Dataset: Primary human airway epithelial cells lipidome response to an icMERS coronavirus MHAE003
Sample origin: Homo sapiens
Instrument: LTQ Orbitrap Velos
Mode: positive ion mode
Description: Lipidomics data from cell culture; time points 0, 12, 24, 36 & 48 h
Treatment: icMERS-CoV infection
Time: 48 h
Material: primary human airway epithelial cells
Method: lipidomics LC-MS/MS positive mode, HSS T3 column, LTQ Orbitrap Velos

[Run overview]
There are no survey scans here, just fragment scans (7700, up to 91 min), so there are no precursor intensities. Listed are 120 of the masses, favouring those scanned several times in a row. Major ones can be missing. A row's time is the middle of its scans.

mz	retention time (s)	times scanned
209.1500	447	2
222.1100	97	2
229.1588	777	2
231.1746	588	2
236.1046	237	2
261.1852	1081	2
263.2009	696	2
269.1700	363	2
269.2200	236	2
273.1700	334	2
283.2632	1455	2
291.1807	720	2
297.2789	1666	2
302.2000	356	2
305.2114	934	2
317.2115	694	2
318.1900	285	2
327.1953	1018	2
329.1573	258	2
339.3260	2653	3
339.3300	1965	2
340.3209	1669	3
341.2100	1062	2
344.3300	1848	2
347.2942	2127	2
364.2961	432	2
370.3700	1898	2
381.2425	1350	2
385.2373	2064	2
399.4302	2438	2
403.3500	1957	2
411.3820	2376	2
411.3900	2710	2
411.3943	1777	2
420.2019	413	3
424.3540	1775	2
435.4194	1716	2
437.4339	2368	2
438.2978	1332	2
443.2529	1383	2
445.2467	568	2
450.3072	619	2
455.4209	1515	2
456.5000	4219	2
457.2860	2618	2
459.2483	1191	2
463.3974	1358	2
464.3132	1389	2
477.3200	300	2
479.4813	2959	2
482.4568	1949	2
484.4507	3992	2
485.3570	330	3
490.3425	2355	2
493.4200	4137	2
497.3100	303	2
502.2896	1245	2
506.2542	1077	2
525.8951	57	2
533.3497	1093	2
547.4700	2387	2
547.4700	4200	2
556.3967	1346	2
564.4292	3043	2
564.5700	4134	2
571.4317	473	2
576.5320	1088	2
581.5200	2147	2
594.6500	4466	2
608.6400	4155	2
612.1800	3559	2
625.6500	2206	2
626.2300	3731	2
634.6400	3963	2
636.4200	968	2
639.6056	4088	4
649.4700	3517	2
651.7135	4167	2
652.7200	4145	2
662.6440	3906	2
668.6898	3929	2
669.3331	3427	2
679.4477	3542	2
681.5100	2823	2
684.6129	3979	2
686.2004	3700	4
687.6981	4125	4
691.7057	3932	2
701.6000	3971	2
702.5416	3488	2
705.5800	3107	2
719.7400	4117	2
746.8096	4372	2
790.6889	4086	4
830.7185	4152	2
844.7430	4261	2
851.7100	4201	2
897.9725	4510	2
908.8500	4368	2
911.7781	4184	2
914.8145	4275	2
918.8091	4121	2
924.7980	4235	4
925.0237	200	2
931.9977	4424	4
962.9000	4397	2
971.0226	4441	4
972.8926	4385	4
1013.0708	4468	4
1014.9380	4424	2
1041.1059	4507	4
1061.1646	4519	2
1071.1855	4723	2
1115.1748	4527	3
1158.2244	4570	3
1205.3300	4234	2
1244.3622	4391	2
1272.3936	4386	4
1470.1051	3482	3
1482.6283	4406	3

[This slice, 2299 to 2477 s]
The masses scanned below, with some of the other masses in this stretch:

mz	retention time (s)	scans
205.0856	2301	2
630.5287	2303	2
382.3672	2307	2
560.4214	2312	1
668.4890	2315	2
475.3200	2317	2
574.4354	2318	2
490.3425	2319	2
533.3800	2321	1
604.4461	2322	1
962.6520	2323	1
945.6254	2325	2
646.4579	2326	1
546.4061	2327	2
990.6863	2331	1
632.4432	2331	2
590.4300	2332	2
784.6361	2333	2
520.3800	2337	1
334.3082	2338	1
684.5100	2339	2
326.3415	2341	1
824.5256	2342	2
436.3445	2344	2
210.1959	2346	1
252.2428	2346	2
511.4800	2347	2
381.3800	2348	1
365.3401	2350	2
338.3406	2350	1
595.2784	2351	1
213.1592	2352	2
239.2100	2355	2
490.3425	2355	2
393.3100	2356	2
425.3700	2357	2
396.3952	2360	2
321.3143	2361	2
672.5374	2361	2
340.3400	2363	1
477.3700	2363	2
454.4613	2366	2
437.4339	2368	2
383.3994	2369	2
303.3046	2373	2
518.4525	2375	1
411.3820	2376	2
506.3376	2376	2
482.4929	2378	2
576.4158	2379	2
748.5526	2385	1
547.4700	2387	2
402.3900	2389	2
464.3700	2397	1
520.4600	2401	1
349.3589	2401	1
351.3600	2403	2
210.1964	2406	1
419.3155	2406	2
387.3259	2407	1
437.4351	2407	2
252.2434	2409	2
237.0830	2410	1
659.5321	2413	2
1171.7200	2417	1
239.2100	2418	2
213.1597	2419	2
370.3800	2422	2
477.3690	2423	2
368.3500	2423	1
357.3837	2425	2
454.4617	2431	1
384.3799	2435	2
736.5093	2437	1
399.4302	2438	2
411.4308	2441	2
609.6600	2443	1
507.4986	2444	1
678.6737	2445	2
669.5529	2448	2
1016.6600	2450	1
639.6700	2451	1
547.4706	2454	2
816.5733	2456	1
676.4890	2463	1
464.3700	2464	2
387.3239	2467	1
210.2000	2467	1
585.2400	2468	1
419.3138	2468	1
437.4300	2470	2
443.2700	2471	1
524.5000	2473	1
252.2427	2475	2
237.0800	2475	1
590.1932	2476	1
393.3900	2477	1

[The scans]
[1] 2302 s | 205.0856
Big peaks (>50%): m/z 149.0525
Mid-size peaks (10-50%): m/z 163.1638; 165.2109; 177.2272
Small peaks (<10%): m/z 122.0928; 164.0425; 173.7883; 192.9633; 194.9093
Tentative composition C12H13O3+. This scan alone may not settle the call. Some main peaks are unassigned, so the spectrum may be mixed.

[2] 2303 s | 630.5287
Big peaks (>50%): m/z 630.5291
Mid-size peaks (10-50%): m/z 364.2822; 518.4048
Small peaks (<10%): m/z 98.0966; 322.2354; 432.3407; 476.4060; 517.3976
Likely inorganic or metal-containing ion. This scan alone may not settle the call.

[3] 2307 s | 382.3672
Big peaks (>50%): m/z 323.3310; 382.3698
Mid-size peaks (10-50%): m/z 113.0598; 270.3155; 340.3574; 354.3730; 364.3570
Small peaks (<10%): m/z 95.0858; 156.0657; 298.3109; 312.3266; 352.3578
Likely formula C24H47NO2 ([M+H]+, ion C24H48NO2+).
Peaks: 95.0858 C7H11+ | 113.0598 C6H9O2+ | 270.3155 C18H40N+ | 298.3109 C19H40NO+ (loss of C5H8O) | 312.3266 C20H42NO+ (loss of C4H6O) | 323.3310 C22H43O+ (loss of C2H5NO) | 340.3574 C22H46NO+ (loss of C2H2O) | 352.3578 C23H46NO+ (loss of CH2O) | 354.3730 C23H48NO+ (loss of CO) | 364.3570 C24H46NO+ (loss of H2O) | 382.3698 precursor

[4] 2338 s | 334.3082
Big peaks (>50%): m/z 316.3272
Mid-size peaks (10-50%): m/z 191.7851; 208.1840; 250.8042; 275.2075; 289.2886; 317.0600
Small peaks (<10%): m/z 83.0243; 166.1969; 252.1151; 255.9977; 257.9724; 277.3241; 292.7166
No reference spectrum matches. No formula scored well. Mass differences fit CH3NO to 289.2886. Low-mass fragments fit 83.0243 C3H3N2O+.

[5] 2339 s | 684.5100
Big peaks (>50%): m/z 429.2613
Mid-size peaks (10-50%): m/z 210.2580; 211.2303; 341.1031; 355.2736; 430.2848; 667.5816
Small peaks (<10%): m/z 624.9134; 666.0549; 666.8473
Likely siloxane background ion. This scan alone may not settle the call.

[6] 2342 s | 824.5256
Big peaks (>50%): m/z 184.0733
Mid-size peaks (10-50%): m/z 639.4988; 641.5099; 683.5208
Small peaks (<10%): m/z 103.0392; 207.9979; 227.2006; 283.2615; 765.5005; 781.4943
PC 40:11, C48H74NO8P, [M+H]+; phosphatidylcholine by its class-specific fragments.
Peaks: 103.0392 C4H7O3+ | 184.0733 C5H15NO4P+ | 227.2006 C14H27O2+ | 283.2615 C18H35O2+

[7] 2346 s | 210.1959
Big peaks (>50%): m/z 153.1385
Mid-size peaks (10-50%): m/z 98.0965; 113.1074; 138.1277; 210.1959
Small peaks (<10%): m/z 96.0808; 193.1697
Likely formula C12H23N3 ([M+H]+, ion C12H24N3+).
Peaks: 96.0808 C6H10N+ | 98.0965 C6H12N+ | 113.1074 C6H13N2+ (loss of C6H11N) | 138.1277 C9H16N+ (loss of C3H8N2) | 153.1385 C9H17N2+ (loss of C3H7N) | 193.1697 C12H21N2+ (loss of NH3) | 210.1959 precursor

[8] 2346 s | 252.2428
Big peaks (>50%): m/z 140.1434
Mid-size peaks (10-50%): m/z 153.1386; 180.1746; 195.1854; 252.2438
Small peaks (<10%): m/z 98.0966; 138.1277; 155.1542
Likely formula C15H29N3 ([M+H]+, ion C15H30N3+).
Peaks: 98.0966 C6H12N+ | 138.1277 C9H16N+ | 140.1434 C9H18N+ | 153.1386 C9H17N2+ (loss of C6H13N) | 155.1542 C9H19N2+ (loss of C6H11N) | 180.1746 C12H22N+ (loss of C3H8N2) | 195.1854 C12H23N2+ (loss of C3H7N) | 252.2438 precursor

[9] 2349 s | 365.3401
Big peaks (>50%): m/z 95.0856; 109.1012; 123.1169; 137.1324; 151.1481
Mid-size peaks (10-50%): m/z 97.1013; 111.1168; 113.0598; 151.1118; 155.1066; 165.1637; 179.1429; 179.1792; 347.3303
Ion formula C24H45O2+; adduct and structure open.
Peaks: 95.0856 C7H11+ | 97.1013 C7H13+ | 109.1012 C8H13+ | 111.1168 C8H15+ | 113.0598 C6H9O2+ | 123.1169 C9H15+ | 137.1324 C10H17+ | 151.1118 C10H15O+ | 151.1481 C11H19+ | 155.1066 C9H15O2+ | 165.1637 C12H21+ | 179.1429 C12H19O+ | 179.1792 C13H23+ | 347.3303 C24H43O+ (loss of H2O)

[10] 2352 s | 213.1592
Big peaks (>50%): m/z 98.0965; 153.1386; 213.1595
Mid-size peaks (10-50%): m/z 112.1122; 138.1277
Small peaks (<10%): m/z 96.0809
Likely formula C11H20N2O2 ([M+H]+, ion C11H21N2O2+).
Peaks: 96.0809 C6H10N+ | 98.0965 C6H12N+ | 112.1122 C7H14N+ | 138.1277 C9H16N+ (loss of C2H5NO2) | 153.1386 C9H17N2+ (loss of C2H4O2) | 213.1595 precursor

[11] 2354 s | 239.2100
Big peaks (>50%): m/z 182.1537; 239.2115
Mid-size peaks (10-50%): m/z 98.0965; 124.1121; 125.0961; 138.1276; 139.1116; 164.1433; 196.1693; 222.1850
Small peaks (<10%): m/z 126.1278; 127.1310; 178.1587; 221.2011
Ion formula C14H27N2O+; adduct and structure open.
Peaks: 98.0965 C6H12N+ | 124.1121 C8H14N+ | 125.0961 C8H13O+ | 126.1278 C8H16N+ | 138.1276 C9H16N+ | 139.1116 C9H15O+ | 164.1433 C11H18N+ (loss of C3H9NO) | 178.1587 C12H20N+ (loss of C2H7NO) | 182.1537 C11H20NO+ (loss of C3H7N) | 196.1693 C12H22NO+ (loss of C2H5N) | 221.2011 C14H25N2+ (loss of H2O) | 222.1850 C14H24NO+ (loss of NH3) | 239.2115 precursor

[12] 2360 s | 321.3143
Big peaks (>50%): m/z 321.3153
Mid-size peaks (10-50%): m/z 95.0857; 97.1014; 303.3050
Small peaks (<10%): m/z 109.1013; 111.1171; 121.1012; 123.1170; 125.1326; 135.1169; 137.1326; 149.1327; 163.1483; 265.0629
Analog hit: Lactobacillic acid | CCCCCCC1CC1CCCCCCCCCC(=O)O | [M+H-H2O]+ | delta +42.0470 | +C3H6. (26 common, 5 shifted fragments) That gives C22H41O+.
Peaks: 95.0857 C7H11+ | 97.1014 C7H13+ | 109.1013 C8H13+ | 111.1171 C8H15+ | 121.1012 C9H13+ | 123.1170 C9H15+ | 125.1326 C9H17+ | 135.1169 C10H15+ | 137.1326 C10H17+ | 149.1327 C11H17+ | 163.1483 C12H19+ | 303.3050 C22H39+ (loss of H2O) | 321.3153 precursor

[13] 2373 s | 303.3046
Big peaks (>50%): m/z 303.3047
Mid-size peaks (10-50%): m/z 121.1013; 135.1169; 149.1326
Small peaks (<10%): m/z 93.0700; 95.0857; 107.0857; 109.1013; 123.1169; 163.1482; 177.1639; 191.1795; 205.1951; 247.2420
Ion formula C22H39+; adduct and structure open.
Peaks: 93.0700 C7H9+ | 95.0857 C7H11+ | 107.0857 C8H11+ | 109.1013 C8H13+ | 121.1013 C9H13+ | 123.1169 C9H15+ | 135.1169 C10H15+ | 149.1326 C11H17+ | 163.1482 C12H19+ | 177.1639 C13H21+ | 191.1795 C14H23+ | 205.1951 C15H25+ (loss of C7H14) | 247.2420 C18H31+ (loss of C4H8) | 303.3047 precursor
Possible structures for C22H38 [M+H]+ (probability): CCC=CCC=CCC=CCC=CCCCCCCCCC (in silico): 0.11 | not listed: 0.89

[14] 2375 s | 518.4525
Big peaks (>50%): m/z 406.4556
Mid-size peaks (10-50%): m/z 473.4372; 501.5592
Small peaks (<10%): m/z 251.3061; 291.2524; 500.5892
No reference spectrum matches. Formula candidates: C33H60NO3+, score 0.17.

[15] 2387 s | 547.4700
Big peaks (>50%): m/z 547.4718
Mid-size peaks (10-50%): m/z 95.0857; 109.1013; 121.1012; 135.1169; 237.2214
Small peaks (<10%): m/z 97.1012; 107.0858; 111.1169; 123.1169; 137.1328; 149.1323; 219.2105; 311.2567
Likely formula C35H64O5 ([M+H-H2O]+, ion C35H63O4+).
Peaks: 95.0857 C7H11+ | 97.1012 C7H13+ | 107.0858 C8H11+ | 109.1013 C8H13+ | 111.1169 C8H15+ | 121.1012 C9H13+ | 123.1169 C9H15+ | 135.1169 C10H15+ | 137.1328 C10H17+ | 149.1323 C11H17+ | 219.2105 C16H27+ | 237.2214 C16H29O+ | 311.2567 C19H35O3+ | 547.4718 precursor

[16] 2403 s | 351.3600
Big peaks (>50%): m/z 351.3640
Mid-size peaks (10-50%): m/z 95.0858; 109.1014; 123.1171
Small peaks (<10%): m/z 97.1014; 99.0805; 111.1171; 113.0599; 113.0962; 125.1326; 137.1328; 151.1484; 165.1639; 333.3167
Tentative composition C24H47O+.
Peaks: 95.0858 C7H11+ | 97.1014 C7H13+ | 99.0805 C6H11O+ | 109.1014 C8H13+ | 111.1171 C8H15+ | 113.0962 C7H13O+ | 123.1171 C9H15+ | 125.1326 C9H17+ | 137.1328 C10H17+ | 151.1484 C11H19+ | 165.1639 C12H21+ | 351.3640 precursor

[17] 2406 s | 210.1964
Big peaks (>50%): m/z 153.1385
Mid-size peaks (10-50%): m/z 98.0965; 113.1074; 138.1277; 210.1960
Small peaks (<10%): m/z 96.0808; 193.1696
Likely formula C12H23N3 ([M+H]+, ion C12H24N3+).
Peaks: 96.0808 C6H10N+ | 98.0965 C6H12N+ | 113.1074 C6H13N2+ (loss of C6H11N) | 138.1277 C9H16N+ (loss of C3H8N2) | 153.1385 C9H17N2+ (loss of C3H7N) | 193.1696 C12H21N2+ (loss of NH3) | 210.1960 precursor

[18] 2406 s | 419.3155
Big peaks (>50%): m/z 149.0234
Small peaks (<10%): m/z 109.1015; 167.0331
Likely formula C26H42O4 ([M+H]+, ion C26H43O4+). Likely class: Benzene and substituted derivatives.
Peaks: 109.1015 C8H13+ | 149.0234 C8H5O3+ | 167.0331 C8H7O4+

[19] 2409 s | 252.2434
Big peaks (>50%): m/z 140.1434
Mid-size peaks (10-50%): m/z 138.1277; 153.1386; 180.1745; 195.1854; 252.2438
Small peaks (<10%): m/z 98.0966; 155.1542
Likely formula C15H29N3 ([M+H]+, ion C15H30N3+).
Peaks: 98.0966 C6H12N+ | 138.1277 C9H16N+ | 140.1434 C9H18N+ | 153.1386 C9H17N2+ (loss of C6H13N) | 155.1542 C9H19N2+ (loss of C6H11N) | 180.1745 C12H22N+ (loss of C3H8N2) | 195.1854 C12H23N2+ (loss of C3H7N) | 252.2438 precursor

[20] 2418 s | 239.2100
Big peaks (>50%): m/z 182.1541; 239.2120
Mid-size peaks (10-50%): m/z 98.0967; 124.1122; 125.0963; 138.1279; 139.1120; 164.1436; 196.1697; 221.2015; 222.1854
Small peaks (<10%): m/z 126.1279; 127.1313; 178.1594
Ion formula C14H27N2O+; adduct and structure open.
Peaks: 98.0967 C6H12N+ | 124.1122 C8H14N+ | 125.0963 C8H13O+ | 126.1279 C8H16N+ | 138.1279 C9H16N+ | 139.1120 C9H15O+ | 164.1436 C11H18N+ (loss of C3H9NO) | 178.1594 C12H20N+ (loss of C2H7NO) | 182.1541 C11H20NO+ (loss of C3H7N) | 196.1697 C12H22NO+ (loss of C2H5N) | 221.2015 C14H25N2+ (loss of H2O) | 222.1854 C14H24NO+ (loss of NH3) | 239.2120 precursor

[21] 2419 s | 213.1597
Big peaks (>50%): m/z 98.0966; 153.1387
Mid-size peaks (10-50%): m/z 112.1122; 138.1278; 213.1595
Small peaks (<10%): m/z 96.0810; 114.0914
Likely formula C11H20N2O2 ([M+H]+, ion C11H21N2O2+).
Peaks: 96.0810 C6H10N+ | 98.0966 C6H12N+ | 112.1122 C7H14N+ | 114.0914 C6H12NO+ (loss of C5H9NO) | 138.1278 C9H16N+ (loss of C2H5NO2) | 153.1387 C9H17N2+ (loss of C2H4O2) | 213.1595 precursor

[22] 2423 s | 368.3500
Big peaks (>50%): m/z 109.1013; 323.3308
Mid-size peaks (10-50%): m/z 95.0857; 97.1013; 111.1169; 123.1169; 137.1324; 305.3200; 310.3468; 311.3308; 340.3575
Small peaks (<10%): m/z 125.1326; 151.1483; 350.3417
Tentative composition C23H46NO2+.
Peaks: 95.0857 C7H11+ | 97.1013 C7H13+ | 109.1013 C8H13+ | 111.1169 C8H15+ | 123.1169 C9H15+ | 125.1326 C9H17+ | 137.1324 C10H17+ | 151.1483 C11H19+ | 305.3200 C22H41+ (loss of CH5NO2) | 310.3468 C21H44N+ (loss of C2H2O2) | 311.3308 C21H43O+ (loss of C2H3NO) | 323.3308 C22H43O+ (loss of CH3NO) | 340.3575 C22H46NO+ (loss of CO) | 350.3417 C23H44NO+ (loss of H2O)

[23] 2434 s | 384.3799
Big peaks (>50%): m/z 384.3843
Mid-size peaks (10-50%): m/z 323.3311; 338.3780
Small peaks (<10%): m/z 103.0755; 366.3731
Likely formula C24H49NO2 ([M+H]+, ion C24H50NO2+).
Peaks: 103.0755 C5H11O2+ | 323.3311 C22H43O+ (loss of C2H7NO) | 338.3780 C23H48N+ (loss of CH2O2) | 366.3731 C24H48NO+ (loss of H2O) | 384.3843 precursor
Possible structures for C24H49NO2 [M+H]+ (probability): NAE 22:0, CCCCCCCCCCCCCCCCCCCCCC(=O)NCCO: 0.13 | not listed: 0.87

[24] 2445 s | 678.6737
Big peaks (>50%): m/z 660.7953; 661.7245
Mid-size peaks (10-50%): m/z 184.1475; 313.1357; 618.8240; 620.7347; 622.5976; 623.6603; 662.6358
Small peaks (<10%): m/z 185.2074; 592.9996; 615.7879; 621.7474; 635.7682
Tentative composition C44H88NO3+. This scan alone may not settle the call. Some main peaks are unassigned, so the spectrum may be mixed.

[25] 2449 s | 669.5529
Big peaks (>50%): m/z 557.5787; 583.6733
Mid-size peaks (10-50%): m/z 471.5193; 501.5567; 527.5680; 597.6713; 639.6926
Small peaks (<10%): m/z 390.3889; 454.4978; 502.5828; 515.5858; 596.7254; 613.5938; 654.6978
Likely inorganic or metal-containing ion. This scan alone may not settle the call.

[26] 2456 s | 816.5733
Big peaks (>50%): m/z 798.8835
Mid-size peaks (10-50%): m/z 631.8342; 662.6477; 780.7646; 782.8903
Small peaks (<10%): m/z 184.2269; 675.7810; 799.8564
Tentative composition C44H83NO10P+. This scan alone may not settle the call. Some main peaks are unassigned, so the spectrum may be mixed.

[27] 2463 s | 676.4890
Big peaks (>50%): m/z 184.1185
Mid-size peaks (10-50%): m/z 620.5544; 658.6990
Ion formula C36H71NO8P+; adduct and structure open. This scan alone may not settle the call. Some main peaks are unassigned, so the spectrum may be mixed.

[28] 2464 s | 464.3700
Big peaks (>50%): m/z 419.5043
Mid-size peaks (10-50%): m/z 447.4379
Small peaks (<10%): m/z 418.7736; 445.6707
Tentative composition C28H50NO4+. This scan alone may not settle the call. Some main peaks are unassigned, so the spectrum may be mixed.

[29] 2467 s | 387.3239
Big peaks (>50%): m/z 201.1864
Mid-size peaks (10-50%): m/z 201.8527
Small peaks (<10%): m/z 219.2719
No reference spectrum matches. Formula candidates: C26H43O2+, score 0.58.

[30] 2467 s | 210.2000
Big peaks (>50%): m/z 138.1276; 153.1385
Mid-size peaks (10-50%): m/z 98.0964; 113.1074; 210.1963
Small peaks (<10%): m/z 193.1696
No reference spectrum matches. No formula scored well.

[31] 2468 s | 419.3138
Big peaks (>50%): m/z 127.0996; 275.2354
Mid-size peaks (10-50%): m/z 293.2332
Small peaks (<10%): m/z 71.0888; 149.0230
[M+H]+ of C26H42O4; a weak lead is Diisononyl phthalate, CC(C)CCCCCCOC(=O)c1ccccc1C(=O)OCCCCCCC(C)C or something close to it. Likely class: Benzene and substituted derivatives. This scan alone may not settle the call.
Peaks: 149.0230 C8H5O3+ | 275.2354 C19H31O+

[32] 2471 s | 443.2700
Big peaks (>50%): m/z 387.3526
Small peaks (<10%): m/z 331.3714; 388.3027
Tentative composition C29H35N2O2+. Some main peaks are unassigned, so the spectrum may be mixed.

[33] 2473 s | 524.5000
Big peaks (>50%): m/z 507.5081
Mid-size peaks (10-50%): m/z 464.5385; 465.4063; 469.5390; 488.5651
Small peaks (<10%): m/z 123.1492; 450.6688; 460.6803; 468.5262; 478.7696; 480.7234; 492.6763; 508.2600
Tentative composition C33H66NO3+. This scan alone may not settle the call.

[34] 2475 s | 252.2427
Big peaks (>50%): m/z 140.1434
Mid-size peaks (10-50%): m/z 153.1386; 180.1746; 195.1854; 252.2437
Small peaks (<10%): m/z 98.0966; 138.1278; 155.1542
Likely formula C15H29N3 ([M+H]+, ion C15H30N3+).
Peaks: 98.0966 C6H12N+ | 138.1278 C9H16N+ | 140.1434 C9H18N+ | 153.1386 C9H17N2+ (loss of C6H13N) | 155.1542 C9H19N2+ (loss of C6H11N) | 180.1746 C12H22N+ (loss of C3H8N2) | 195.1854 C12H23N2+ (loss of C3H7N) | 252.2437 precursor

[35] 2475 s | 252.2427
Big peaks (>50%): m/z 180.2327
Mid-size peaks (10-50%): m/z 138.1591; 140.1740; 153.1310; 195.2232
Ion formula C15H30N3+; adduct and structure open. This scan alone may not settle the call. Some main peaks are unassigned, so the spectrum may be mixed.

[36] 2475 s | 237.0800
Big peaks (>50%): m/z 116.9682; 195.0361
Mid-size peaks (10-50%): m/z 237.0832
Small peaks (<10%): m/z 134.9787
Likely inorganic or metal-containing ion.

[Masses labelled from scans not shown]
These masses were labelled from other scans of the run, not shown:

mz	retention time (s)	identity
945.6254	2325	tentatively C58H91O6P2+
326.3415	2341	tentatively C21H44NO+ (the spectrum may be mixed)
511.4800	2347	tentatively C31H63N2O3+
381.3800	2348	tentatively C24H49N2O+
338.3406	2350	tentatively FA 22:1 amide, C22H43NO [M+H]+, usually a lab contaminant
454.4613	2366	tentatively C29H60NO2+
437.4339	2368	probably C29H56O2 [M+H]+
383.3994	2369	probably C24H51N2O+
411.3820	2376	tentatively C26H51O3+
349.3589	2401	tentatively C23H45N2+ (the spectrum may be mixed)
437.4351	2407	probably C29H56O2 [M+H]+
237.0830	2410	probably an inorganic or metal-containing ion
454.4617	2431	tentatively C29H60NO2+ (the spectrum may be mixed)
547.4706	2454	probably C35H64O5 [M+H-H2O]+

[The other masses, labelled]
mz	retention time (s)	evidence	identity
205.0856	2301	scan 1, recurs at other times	tentatively C12H13O3+ (the spectrum may be mixed) (perhaps background, or a peak's tail)
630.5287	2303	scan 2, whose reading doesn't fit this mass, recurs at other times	no label (perhaps background, or a peak's tail)
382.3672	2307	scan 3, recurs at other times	probably C24H47NO2 [M+H]+ (perhaps background, or a peak's tail)
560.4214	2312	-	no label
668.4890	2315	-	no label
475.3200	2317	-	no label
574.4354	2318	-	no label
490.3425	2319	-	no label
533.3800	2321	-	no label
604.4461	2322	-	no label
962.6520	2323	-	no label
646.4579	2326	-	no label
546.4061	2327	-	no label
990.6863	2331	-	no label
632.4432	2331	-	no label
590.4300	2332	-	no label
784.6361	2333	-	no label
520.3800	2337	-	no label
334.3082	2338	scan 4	no label
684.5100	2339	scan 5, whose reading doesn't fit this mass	no label
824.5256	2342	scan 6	PC 40:11, C48H74NO8P [M+H]+
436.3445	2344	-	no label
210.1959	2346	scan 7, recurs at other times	probably C12H23N3 [M+H]+ (perhaps background, or a peak's tail)
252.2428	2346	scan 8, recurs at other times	probably C15H29N3 [M+H]+ (perhaps background, or a peak's tail)
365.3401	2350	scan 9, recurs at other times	C24H45O2+ (perhaps background, or a peak's tail)
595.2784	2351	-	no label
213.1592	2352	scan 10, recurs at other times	probably C11H20N2O2 [M+H]+ (perhaps background, or a peak's tail)
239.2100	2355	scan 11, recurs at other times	C14H27N2O+ (perhaps background, or a peak's tail)
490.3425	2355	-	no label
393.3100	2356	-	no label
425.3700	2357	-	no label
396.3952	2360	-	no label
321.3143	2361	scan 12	C22H41O+
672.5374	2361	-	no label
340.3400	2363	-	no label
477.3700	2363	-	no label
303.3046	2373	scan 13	C22H39+
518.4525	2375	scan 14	no label
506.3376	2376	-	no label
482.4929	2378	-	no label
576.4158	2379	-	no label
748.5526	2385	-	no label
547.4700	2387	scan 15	probably C35H64O5 [M+H-H2O]+
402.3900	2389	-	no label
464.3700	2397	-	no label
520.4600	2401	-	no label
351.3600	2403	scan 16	tentatively C24H47O+
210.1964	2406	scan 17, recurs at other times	probably C12H23N3 [M+H]+ (perhaps background, or a peak's tail)
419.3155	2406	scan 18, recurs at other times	probably C26H42O4 [M+H]+ (perhaps background, or a peak's tail)
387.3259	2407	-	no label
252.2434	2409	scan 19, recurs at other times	probably C15H29N3 [M+H]+ (perhaps background, or a peak's tail)
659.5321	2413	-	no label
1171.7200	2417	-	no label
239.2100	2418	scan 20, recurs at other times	C14H27N2O+ (perhaps background, or a peak's tail)
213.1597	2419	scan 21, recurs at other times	probably C11H20N2O2 [M+H]+ (perhaps background, or a peak's tail)
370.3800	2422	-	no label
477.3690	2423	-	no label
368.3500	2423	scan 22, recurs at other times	tentatively C23H46NO2+ (perhaps background, or a peak's tail)
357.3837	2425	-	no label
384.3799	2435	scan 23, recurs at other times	probably C24H49NO2 [M+H]+ (perhaps background, or a peak's tail)
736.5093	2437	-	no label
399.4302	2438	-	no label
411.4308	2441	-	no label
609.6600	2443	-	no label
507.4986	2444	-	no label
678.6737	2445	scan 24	tentatively C44H88NO3+ (the spectrum may be mixed)
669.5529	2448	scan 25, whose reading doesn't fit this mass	no label
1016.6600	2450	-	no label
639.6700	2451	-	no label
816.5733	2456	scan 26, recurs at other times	tentatively C44H83NO10P+ (the spectrum may be mixed) (perhaps background, or a peak's tail)
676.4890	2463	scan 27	probably C36H71NO8P+ (the spectrum may be mixed)
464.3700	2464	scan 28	tentatively C28H50NO4+ (the spectrum may be mixed)
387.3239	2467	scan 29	no label
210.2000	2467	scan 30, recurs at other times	no label (perhaps background, or a peak's tail)
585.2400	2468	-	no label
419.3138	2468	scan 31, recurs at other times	tentatively Diisononyl phthalate or an isomer, C26H42O4 [M+H]+, usually a lab contaminant (perhaps background, or a peak's tail)
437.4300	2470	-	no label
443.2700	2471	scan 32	tentatively C29H35N2O2+ (the spectrum may be mixed)
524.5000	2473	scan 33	tentatively C33H66NO3+
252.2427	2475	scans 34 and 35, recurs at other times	probably C15H29N3 [M+H]+ (perhaps background, or a peak's tail)
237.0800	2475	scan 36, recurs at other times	probably an inorganic or metal-containing ion (perhaps background, or a peak's tail)
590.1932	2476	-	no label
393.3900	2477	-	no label